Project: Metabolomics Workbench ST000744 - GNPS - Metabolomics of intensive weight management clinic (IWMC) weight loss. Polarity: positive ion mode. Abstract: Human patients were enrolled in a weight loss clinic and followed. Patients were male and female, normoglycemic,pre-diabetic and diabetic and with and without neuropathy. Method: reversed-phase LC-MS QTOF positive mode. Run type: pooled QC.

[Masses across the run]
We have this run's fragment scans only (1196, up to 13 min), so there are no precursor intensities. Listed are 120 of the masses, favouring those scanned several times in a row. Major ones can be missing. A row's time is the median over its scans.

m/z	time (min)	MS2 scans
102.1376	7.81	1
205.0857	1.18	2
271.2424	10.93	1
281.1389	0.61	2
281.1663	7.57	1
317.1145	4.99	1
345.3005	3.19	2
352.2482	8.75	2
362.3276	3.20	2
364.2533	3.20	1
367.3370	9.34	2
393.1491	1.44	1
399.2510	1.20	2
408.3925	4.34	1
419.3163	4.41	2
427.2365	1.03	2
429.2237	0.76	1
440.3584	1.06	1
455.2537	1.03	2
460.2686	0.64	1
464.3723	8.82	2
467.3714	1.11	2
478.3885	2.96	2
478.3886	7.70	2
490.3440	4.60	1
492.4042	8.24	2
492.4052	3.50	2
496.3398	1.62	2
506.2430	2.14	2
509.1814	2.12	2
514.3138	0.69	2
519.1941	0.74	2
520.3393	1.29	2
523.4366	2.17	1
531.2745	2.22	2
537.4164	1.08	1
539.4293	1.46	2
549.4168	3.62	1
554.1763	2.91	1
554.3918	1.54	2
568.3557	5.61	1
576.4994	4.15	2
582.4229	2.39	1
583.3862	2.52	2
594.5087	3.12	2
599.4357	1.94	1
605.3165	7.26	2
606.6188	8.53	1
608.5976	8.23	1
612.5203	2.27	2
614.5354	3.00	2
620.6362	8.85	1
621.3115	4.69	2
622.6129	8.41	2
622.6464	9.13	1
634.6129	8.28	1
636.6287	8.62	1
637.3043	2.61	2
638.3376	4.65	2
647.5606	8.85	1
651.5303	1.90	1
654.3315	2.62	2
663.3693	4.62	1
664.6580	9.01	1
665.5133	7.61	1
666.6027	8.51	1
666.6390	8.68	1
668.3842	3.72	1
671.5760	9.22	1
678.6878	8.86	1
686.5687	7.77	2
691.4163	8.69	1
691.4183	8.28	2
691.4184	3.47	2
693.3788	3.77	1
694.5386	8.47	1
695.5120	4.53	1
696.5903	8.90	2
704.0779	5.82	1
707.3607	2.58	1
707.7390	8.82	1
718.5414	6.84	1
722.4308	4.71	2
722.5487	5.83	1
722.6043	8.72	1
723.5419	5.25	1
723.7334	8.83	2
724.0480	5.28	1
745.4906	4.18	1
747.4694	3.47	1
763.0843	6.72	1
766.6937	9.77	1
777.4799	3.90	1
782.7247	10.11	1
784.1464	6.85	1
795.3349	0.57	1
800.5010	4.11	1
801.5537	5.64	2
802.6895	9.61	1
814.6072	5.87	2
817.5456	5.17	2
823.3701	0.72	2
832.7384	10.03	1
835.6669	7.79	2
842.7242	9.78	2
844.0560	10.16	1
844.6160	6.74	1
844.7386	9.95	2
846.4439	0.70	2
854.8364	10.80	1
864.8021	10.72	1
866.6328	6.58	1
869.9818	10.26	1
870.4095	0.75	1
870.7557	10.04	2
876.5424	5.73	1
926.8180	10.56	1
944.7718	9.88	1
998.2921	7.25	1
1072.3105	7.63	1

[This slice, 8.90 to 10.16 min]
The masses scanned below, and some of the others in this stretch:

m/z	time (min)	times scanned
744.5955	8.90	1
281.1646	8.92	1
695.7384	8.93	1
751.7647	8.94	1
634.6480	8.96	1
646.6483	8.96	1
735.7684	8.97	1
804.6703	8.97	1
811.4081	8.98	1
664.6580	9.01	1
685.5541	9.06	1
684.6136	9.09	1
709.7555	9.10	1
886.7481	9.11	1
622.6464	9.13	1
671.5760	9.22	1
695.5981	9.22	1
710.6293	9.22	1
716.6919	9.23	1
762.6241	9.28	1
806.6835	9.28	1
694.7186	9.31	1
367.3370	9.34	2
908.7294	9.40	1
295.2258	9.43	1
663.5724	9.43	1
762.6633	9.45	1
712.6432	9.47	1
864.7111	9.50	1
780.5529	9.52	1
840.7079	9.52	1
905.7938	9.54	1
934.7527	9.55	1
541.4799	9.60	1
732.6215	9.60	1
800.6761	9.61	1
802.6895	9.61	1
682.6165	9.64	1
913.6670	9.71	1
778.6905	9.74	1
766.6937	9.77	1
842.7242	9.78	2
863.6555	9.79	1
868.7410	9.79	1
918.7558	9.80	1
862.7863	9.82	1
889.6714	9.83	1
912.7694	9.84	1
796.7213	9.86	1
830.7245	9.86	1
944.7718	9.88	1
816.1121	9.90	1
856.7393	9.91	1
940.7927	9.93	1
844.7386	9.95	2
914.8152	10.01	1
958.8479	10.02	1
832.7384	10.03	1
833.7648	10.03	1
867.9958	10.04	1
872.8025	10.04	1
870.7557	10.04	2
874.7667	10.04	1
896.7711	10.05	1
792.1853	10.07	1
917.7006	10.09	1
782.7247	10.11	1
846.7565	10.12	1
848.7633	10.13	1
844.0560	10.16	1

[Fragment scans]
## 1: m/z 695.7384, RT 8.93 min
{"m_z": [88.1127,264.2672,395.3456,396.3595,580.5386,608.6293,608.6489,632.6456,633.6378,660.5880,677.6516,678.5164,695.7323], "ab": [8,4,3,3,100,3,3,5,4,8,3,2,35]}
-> Likely inorganic or metal-containing ion.

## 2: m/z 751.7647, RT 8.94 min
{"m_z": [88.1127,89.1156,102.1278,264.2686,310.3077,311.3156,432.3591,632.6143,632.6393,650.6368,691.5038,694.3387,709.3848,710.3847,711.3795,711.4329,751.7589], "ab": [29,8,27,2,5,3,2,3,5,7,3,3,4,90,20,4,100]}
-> Low-mass fragments fit 102.1278 C6H16N+, 88.1127 C5H14N+. Formula: undetermined. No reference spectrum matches.

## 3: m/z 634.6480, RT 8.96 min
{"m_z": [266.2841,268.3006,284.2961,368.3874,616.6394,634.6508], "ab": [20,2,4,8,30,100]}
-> Assigned product ions: 616.6394 C42H82NO+, 266.2841 C18H36N+. Composition C42H84NO2+; not identified further.

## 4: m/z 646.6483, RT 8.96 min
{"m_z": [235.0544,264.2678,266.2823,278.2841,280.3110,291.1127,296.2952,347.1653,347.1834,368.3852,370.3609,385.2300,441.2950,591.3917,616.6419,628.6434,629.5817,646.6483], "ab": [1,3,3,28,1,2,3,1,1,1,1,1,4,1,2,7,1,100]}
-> Fragments: 296.2952 C19H38NO+, 278.2841 C19H36N+, 264.2678 C18H34N+. Ion C43H84NO2+, likely [M+H-H2O]+ of C43H85NO3; structure open. Likely class: Sphingolipids.

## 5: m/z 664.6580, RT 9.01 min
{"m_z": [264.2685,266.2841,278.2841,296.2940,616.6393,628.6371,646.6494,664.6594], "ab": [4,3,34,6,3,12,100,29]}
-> Appears at about the same time as scan 4, and together they fit one molecule, C43H85NO3, as [M+H-H2O]+ there and [M+H]+ here. So this ion is probably C43H86NO3+.

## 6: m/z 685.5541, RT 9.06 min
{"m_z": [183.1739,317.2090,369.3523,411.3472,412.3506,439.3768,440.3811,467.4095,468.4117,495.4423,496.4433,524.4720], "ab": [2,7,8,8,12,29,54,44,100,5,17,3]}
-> Composition C45H74NaO3+; not identified further. Another ion of the same compound would help confirm this.

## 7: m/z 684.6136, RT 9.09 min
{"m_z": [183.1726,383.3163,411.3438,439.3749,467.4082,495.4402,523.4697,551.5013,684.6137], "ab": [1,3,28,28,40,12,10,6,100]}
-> Assigned ions: 551.5013 C35H67O4+, 523.4697 C33H63O4+, 495.4402 C31H59O4+, 467.4082 C29H55O4+. [M+NH4]+ of TG 38:0, C41H78O6 (rule-based lipid annotation). Sum composition; the individual chains are not resolved.

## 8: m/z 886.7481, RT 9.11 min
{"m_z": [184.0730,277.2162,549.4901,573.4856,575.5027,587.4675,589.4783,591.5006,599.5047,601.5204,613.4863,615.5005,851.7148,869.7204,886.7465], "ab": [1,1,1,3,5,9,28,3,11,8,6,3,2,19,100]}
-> Mass differences fit NH3 to 869.7204. Peaks explained: 869.7204 C55H97O7+, 599.5047 C39H67O4+. Composition C55H100NO7+; not identified further.

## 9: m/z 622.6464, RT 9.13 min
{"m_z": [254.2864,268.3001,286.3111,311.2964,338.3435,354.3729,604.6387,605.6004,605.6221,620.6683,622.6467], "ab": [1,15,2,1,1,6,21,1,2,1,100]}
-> Fragment formulas: 604.6387 C41H82NO+, 354.3729 C23H48NO+, 268.3001 C18H38N+. Composition C41H84NO2+; not identified further. Likely class: Fatty Acyls.

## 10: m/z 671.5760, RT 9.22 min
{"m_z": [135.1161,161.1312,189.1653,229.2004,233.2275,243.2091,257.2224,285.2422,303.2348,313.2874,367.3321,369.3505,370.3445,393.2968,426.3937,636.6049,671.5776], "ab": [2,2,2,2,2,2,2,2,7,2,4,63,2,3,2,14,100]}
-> Probably CE 20:5, C47H74O2, as [M+H]+. A better scan would help confirm this.

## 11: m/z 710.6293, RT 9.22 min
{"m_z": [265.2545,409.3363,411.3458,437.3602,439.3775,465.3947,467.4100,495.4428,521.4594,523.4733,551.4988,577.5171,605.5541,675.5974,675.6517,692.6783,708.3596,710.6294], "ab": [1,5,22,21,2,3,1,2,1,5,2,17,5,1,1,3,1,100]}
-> Fragment formulas: 577.5171 C37H69O4+, 437.3602 C27H49O4+, 411.3458 C25H47O4+. Composition C43H84NO6+; not identified further. Likely class: Glycerolipids.

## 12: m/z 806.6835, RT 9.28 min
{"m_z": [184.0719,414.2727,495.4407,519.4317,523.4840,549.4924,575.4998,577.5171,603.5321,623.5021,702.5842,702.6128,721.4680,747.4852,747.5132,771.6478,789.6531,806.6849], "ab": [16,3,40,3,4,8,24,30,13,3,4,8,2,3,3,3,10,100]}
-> Mass differences fit NH3 to 789.6531. Formula: undetermined. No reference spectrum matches.

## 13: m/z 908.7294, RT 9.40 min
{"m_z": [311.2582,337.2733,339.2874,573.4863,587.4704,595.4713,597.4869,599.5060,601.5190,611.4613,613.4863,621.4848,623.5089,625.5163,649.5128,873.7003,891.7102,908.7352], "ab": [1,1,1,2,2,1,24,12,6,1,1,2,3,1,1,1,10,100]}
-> Fragments: 891.7102 C57H95O7+, 601.5190 C39H69O4+, 597.4869 C39H65O4+. Composition C57H98NO7+; not identified further. Likely class: Glycerolipids.

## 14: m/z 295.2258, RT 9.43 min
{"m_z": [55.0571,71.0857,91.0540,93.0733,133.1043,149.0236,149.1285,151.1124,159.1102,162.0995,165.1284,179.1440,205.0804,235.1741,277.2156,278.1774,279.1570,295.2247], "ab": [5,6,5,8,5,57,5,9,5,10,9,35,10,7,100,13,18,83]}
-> Fragments: 277.2156 C18H29O2+, 179.1440 C12H19O+, 151.1124 C10H15O+. Composition C18H31O3+; not identified further.

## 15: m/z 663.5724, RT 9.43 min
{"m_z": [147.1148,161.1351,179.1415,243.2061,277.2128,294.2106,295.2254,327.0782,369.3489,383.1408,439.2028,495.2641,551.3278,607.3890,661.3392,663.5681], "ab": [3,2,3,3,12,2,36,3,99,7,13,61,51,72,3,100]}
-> Fragments: 369.3489 C27H45+, 295.2254 C18H31O3+. Ion C45H75O3+, likely [M+H]+ of C45H74O3; structure open.

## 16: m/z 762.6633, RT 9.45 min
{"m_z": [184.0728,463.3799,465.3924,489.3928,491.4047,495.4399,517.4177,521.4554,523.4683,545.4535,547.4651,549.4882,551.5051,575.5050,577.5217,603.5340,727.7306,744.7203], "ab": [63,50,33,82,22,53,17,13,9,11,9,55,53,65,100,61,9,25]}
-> Peaks explained: 577.5217 C37H69O4+, 575.5050 C37H67O4+, 489.3928 C31H53O4+. [M+NH4]+ of TG 44:3, C47H84O6 (rule-based lipid annotation). Sum composition; the individual chains are not resolved.

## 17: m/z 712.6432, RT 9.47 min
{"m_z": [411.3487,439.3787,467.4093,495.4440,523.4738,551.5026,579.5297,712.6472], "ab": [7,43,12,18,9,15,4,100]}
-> Peaks explained: 551.5026 C35H67O4+, 523.4738 C33H63O4+, 467.4093 C29H55O4+, 439.3787 C27H51O4+. triacylglycerol; TG 40:0; C43H82O6; [M+NH4]+.

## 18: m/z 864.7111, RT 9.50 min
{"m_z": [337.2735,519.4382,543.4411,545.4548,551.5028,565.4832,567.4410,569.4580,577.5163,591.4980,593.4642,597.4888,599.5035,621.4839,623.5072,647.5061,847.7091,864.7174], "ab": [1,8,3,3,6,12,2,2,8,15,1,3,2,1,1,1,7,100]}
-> Fragments: 591.4980 C37H67O5+, 577.5163 C37H69O4+, 565.4832 C35H65O5+, 519.4382 C33H59O4+. Precursor ion composition C55H94NO6+; no structure assigned.

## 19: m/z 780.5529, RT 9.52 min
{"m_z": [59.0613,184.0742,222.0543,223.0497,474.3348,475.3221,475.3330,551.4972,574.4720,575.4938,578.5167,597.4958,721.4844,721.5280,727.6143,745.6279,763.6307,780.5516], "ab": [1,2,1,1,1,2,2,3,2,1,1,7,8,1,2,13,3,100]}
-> Assigned product ions: 721.4844 C41H70O8P+, 475.3330 C29H48O3P+, 222.0543 C14H8NO2+, 184.0742 C5H15NO4P+. Ion formula probably C44H79NO8P+.

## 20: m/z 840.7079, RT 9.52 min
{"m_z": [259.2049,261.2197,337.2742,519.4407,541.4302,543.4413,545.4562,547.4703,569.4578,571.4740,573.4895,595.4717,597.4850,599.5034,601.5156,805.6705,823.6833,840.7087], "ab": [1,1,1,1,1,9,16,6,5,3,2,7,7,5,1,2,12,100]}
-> Peaks explained: 823.6833 C53H91O6+, 597.4850 C39H65O4+, 595.4717 C39H63O4+, 547.4703 C35H63O4+, 545.4562 C35H61O4+, 543.4413 C35H59O4+. triacylglycerol; TG 50:6; C53H90O6; [M+NH4]+.

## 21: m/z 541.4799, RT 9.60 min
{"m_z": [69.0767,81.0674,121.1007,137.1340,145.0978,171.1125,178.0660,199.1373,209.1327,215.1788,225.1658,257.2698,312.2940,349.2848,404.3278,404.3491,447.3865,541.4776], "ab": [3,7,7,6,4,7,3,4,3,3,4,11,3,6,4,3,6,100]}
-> Low-mass fragments fit 121.1007 C9H13+. Formula: undetermined. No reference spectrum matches.

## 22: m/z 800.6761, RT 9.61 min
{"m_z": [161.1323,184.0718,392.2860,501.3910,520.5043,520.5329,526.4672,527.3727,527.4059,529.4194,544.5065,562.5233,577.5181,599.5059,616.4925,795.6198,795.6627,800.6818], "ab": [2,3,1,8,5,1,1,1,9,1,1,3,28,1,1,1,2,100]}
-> Assigned product ions: 577.5181 C37H69O4+, 527.4059 C34H55O4+, 501.3910 C32H53O4+, 161.1323 C12H17+. Ion formula probably C50H90NO6+.

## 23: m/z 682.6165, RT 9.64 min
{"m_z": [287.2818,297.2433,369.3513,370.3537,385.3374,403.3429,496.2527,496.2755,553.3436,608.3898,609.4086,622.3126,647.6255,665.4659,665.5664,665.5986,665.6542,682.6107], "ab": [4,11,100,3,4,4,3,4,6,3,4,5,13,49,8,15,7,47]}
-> Probably CE 18:2;O, C45H76O3, as [M+NH4]+. A better scan would help confirm this.

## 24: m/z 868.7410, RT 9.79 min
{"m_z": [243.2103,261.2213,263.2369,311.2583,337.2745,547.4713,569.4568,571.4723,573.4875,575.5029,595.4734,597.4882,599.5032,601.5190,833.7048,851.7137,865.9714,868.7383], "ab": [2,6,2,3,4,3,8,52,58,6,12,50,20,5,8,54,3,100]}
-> Assigned product ions: 851.7137 C55H95O6+, 599.5032 C39H67O4+, 597.4882 C39H65O4+, 595.4734 C39H63O4+, 573.4875 C37H65O4+, 571.4723 C37H63O4+. Lipid: TG 52:6 (C55H94O6, [M+NH4]+).

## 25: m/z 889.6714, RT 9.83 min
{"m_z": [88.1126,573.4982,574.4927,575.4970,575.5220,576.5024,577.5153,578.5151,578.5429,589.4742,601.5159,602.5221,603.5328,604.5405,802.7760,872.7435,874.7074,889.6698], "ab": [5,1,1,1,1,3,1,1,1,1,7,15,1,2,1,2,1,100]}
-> Elutes with scan 24, and together they fit one molecule, C55H94O6, as [M+NH4]+ there and [M+K]+ here. That would make the ion C55H94KO6+.

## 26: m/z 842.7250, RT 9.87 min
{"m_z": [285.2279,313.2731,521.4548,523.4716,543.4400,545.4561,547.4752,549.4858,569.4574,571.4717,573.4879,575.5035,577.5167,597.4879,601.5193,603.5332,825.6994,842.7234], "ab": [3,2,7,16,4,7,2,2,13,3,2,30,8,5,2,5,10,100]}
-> Fragments: 575.5035 C37H67O4+, 523.4716 C33H63O4+. Level 3: TG 50:5 | C53H92O6 | [M+NH4]+.

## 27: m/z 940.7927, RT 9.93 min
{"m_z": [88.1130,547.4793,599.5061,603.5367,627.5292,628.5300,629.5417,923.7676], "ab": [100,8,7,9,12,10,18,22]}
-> Mass differences fit NH3 to 923.7676. Low-mass fragments fit 88.1130 C5H14N+. Formula: undetermined. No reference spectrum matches.

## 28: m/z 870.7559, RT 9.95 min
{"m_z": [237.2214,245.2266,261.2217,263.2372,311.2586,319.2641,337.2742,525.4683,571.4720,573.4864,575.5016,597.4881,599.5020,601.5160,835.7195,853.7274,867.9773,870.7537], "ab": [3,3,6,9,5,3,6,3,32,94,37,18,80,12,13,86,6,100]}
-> Fragments: 853.7274 C55H97O6+, 573.4864 C37H65O4+. Level 3: TG 52:5 | C55H96O6 | [M+NH4]+. Sum composition; the individual chains are not resolved.

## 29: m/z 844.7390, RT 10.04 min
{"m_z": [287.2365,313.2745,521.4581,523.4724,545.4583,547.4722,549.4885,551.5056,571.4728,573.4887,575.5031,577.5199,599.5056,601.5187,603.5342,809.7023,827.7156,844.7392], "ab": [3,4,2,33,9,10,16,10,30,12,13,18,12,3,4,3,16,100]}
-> Assigned product ions: 577.5199 C37H69O4+, 571.4728 C37H63O4+, 523.4724 C33H63O4+. Composition C53H98NO6+; not identified further.

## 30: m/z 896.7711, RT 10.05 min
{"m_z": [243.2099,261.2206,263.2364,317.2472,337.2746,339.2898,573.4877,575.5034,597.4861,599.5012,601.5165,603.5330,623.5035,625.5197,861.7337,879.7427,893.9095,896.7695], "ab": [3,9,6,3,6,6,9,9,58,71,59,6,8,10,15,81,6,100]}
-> Fragment formulas: 879.7427 C57H99O6+, 601.5165 C39H69O4+, 599.5012 C39H67O4+. Level 3: TG 54:6 | C57H98O6 | [M+NH4]+. Only the total of carbons and double bonds is known.

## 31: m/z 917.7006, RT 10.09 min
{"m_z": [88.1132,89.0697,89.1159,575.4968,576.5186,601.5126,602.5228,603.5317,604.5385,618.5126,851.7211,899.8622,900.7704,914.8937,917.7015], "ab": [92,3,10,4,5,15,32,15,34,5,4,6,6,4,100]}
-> Appears at about the same time as scan 30, and the two masses fit one molecule, C57H98O6, as [M+NH4]+ there and [M+K]+ here. The ion is then C57H98KO6+.

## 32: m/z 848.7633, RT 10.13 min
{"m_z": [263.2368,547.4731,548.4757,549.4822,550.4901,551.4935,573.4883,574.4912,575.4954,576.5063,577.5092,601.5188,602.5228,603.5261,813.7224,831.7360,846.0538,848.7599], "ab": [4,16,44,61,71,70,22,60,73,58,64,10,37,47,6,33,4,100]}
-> Mass differences fit NH3 to 831.7360. Composition C53H100NO6+; not identified further. What was isolated is the M+2 isotope of that ion.

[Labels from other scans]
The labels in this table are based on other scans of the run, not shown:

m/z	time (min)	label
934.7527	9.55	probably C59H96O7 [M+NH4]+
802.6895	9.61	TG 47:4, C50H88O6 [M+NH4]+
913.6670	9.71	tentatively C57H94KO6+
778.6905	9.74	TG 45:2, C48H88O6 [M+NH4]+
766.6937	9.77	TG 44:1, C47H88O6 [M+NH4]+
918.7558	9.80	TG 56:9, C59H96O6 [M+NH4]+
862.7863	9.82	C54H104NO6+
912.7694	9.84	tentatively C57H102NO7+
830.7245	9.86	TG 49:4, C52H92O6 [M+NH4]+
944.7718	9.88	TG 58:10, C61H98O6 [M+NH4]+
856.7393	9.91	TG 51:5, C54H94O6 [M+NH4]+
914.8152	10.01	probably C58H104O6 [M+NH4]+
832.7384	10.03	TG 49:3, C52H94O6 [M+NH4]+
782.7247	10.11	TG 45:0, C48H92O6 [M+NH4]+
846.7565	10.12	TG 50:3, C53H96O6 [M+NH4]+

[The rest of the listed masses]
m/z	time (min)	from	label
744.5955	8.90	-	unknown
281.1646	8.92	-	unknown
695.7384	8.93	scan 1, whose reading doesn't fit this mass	unknown
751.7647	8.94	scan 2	unknown
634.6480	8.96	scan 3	C42H84NO2+
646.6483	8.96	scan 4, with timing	probably [M+H-H2O]+ of the molecule that gives 664.6580 (C43H85NO3)
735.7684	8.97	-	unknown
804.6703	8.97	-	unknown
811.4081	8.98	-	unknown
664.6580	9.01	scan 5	probably C43H85NO3 [M+H]+
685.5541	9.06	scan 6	probably C45H74NaO3+
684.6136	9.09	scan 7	TG 38:0, C41H78O6 [M+NH4]+
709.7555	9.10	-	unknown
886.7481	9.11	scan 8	C55H100NO7+
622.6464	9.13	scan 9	C41H84NO2+
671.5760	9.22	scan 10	likely CE 20:5, C47H74O2 [M+H]+
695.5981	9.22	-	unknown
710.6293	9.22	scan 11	C43H84NO6+
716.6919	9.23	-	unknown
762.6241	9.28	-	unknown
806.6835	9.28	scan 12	unknown
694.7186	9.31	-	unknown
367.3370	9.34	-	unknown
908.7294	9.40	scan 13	C57H98NO7+
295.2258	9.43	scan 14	C18H31O3+
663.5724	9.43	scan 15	probably C45H74O3 [M+H]+
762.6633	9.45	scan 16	TG 44:3, C47H84O6 [M+NH4]+
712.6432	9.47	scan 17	TG 40:0, C43H82O6 [M+NH4]+
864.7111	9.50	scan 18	C55H94NO6+
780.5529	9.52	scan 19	tentatively C44H79NO8P+
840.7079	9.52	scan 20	TG 50:6, C53H90O6 [M+NH4]+
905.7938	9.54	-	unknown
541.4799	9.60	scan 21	unknown
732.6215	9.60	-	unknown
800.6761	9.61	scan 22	tentatively C50H90NO6+
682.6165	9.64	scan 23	likely CE 18:2;O, C45H76O3 [M+NH4]+
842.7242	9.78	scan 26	TG 50:5, C53H92O6 [M+NH4]+
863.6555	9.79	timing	probably [M+K]+ of the molecule that gives 842.7242 (TG 50:5)
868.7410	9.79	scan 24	TG 52:6, C55H94O6 [M+NH4]+
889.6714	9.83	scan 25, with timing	probably [M+K]+ of the molecule that gives 868.7410 (TG 52:6)
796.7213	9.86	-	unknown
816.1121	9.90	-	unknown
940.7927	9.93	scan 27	unknown
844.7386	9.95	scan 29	C53H98NO6+
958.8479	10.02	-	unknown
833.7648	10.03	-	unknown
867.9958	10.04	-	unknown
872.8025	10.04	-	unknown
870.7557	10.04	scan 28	TG 52:5, C55H96O6 [M+NH4]+
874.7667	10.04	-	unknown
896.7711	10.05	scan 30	TG 54:6, C57H98O6 [M+NH4]+
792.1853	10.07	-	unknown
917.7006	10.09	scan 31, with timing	probably [M+K]+ of the molecule that gives 896.7711 (TG 54:6)
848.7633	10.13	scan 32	perhaps an isotope peak of C53H100NO6+
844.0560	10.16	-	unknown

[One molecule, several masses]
- At 9.01 min, 2 masses probably come from one molecule, C43H85NO3: 664.6580 [M+H]+ and 646.6483 [M+H-H2O]+.
- At 9.78 min, 2 masses probably come from one molecule, TG 50:5 (C53H92O6): 842.7242 [M+NH4]+ and 863.6555 [M+K]+.
- At 9.79 min, 2 masses probably come from one molecule, TG 52:6 (C55H94O6): 868.7410 [M+NH4]+ and 889.6714 [M+K]+.
- At 10.05 min, 2 masses probably come from one molecule, TG 54:6 (C57H98O6): 896.7711 [M+NH4]+ and 917.7006 [M+K]+.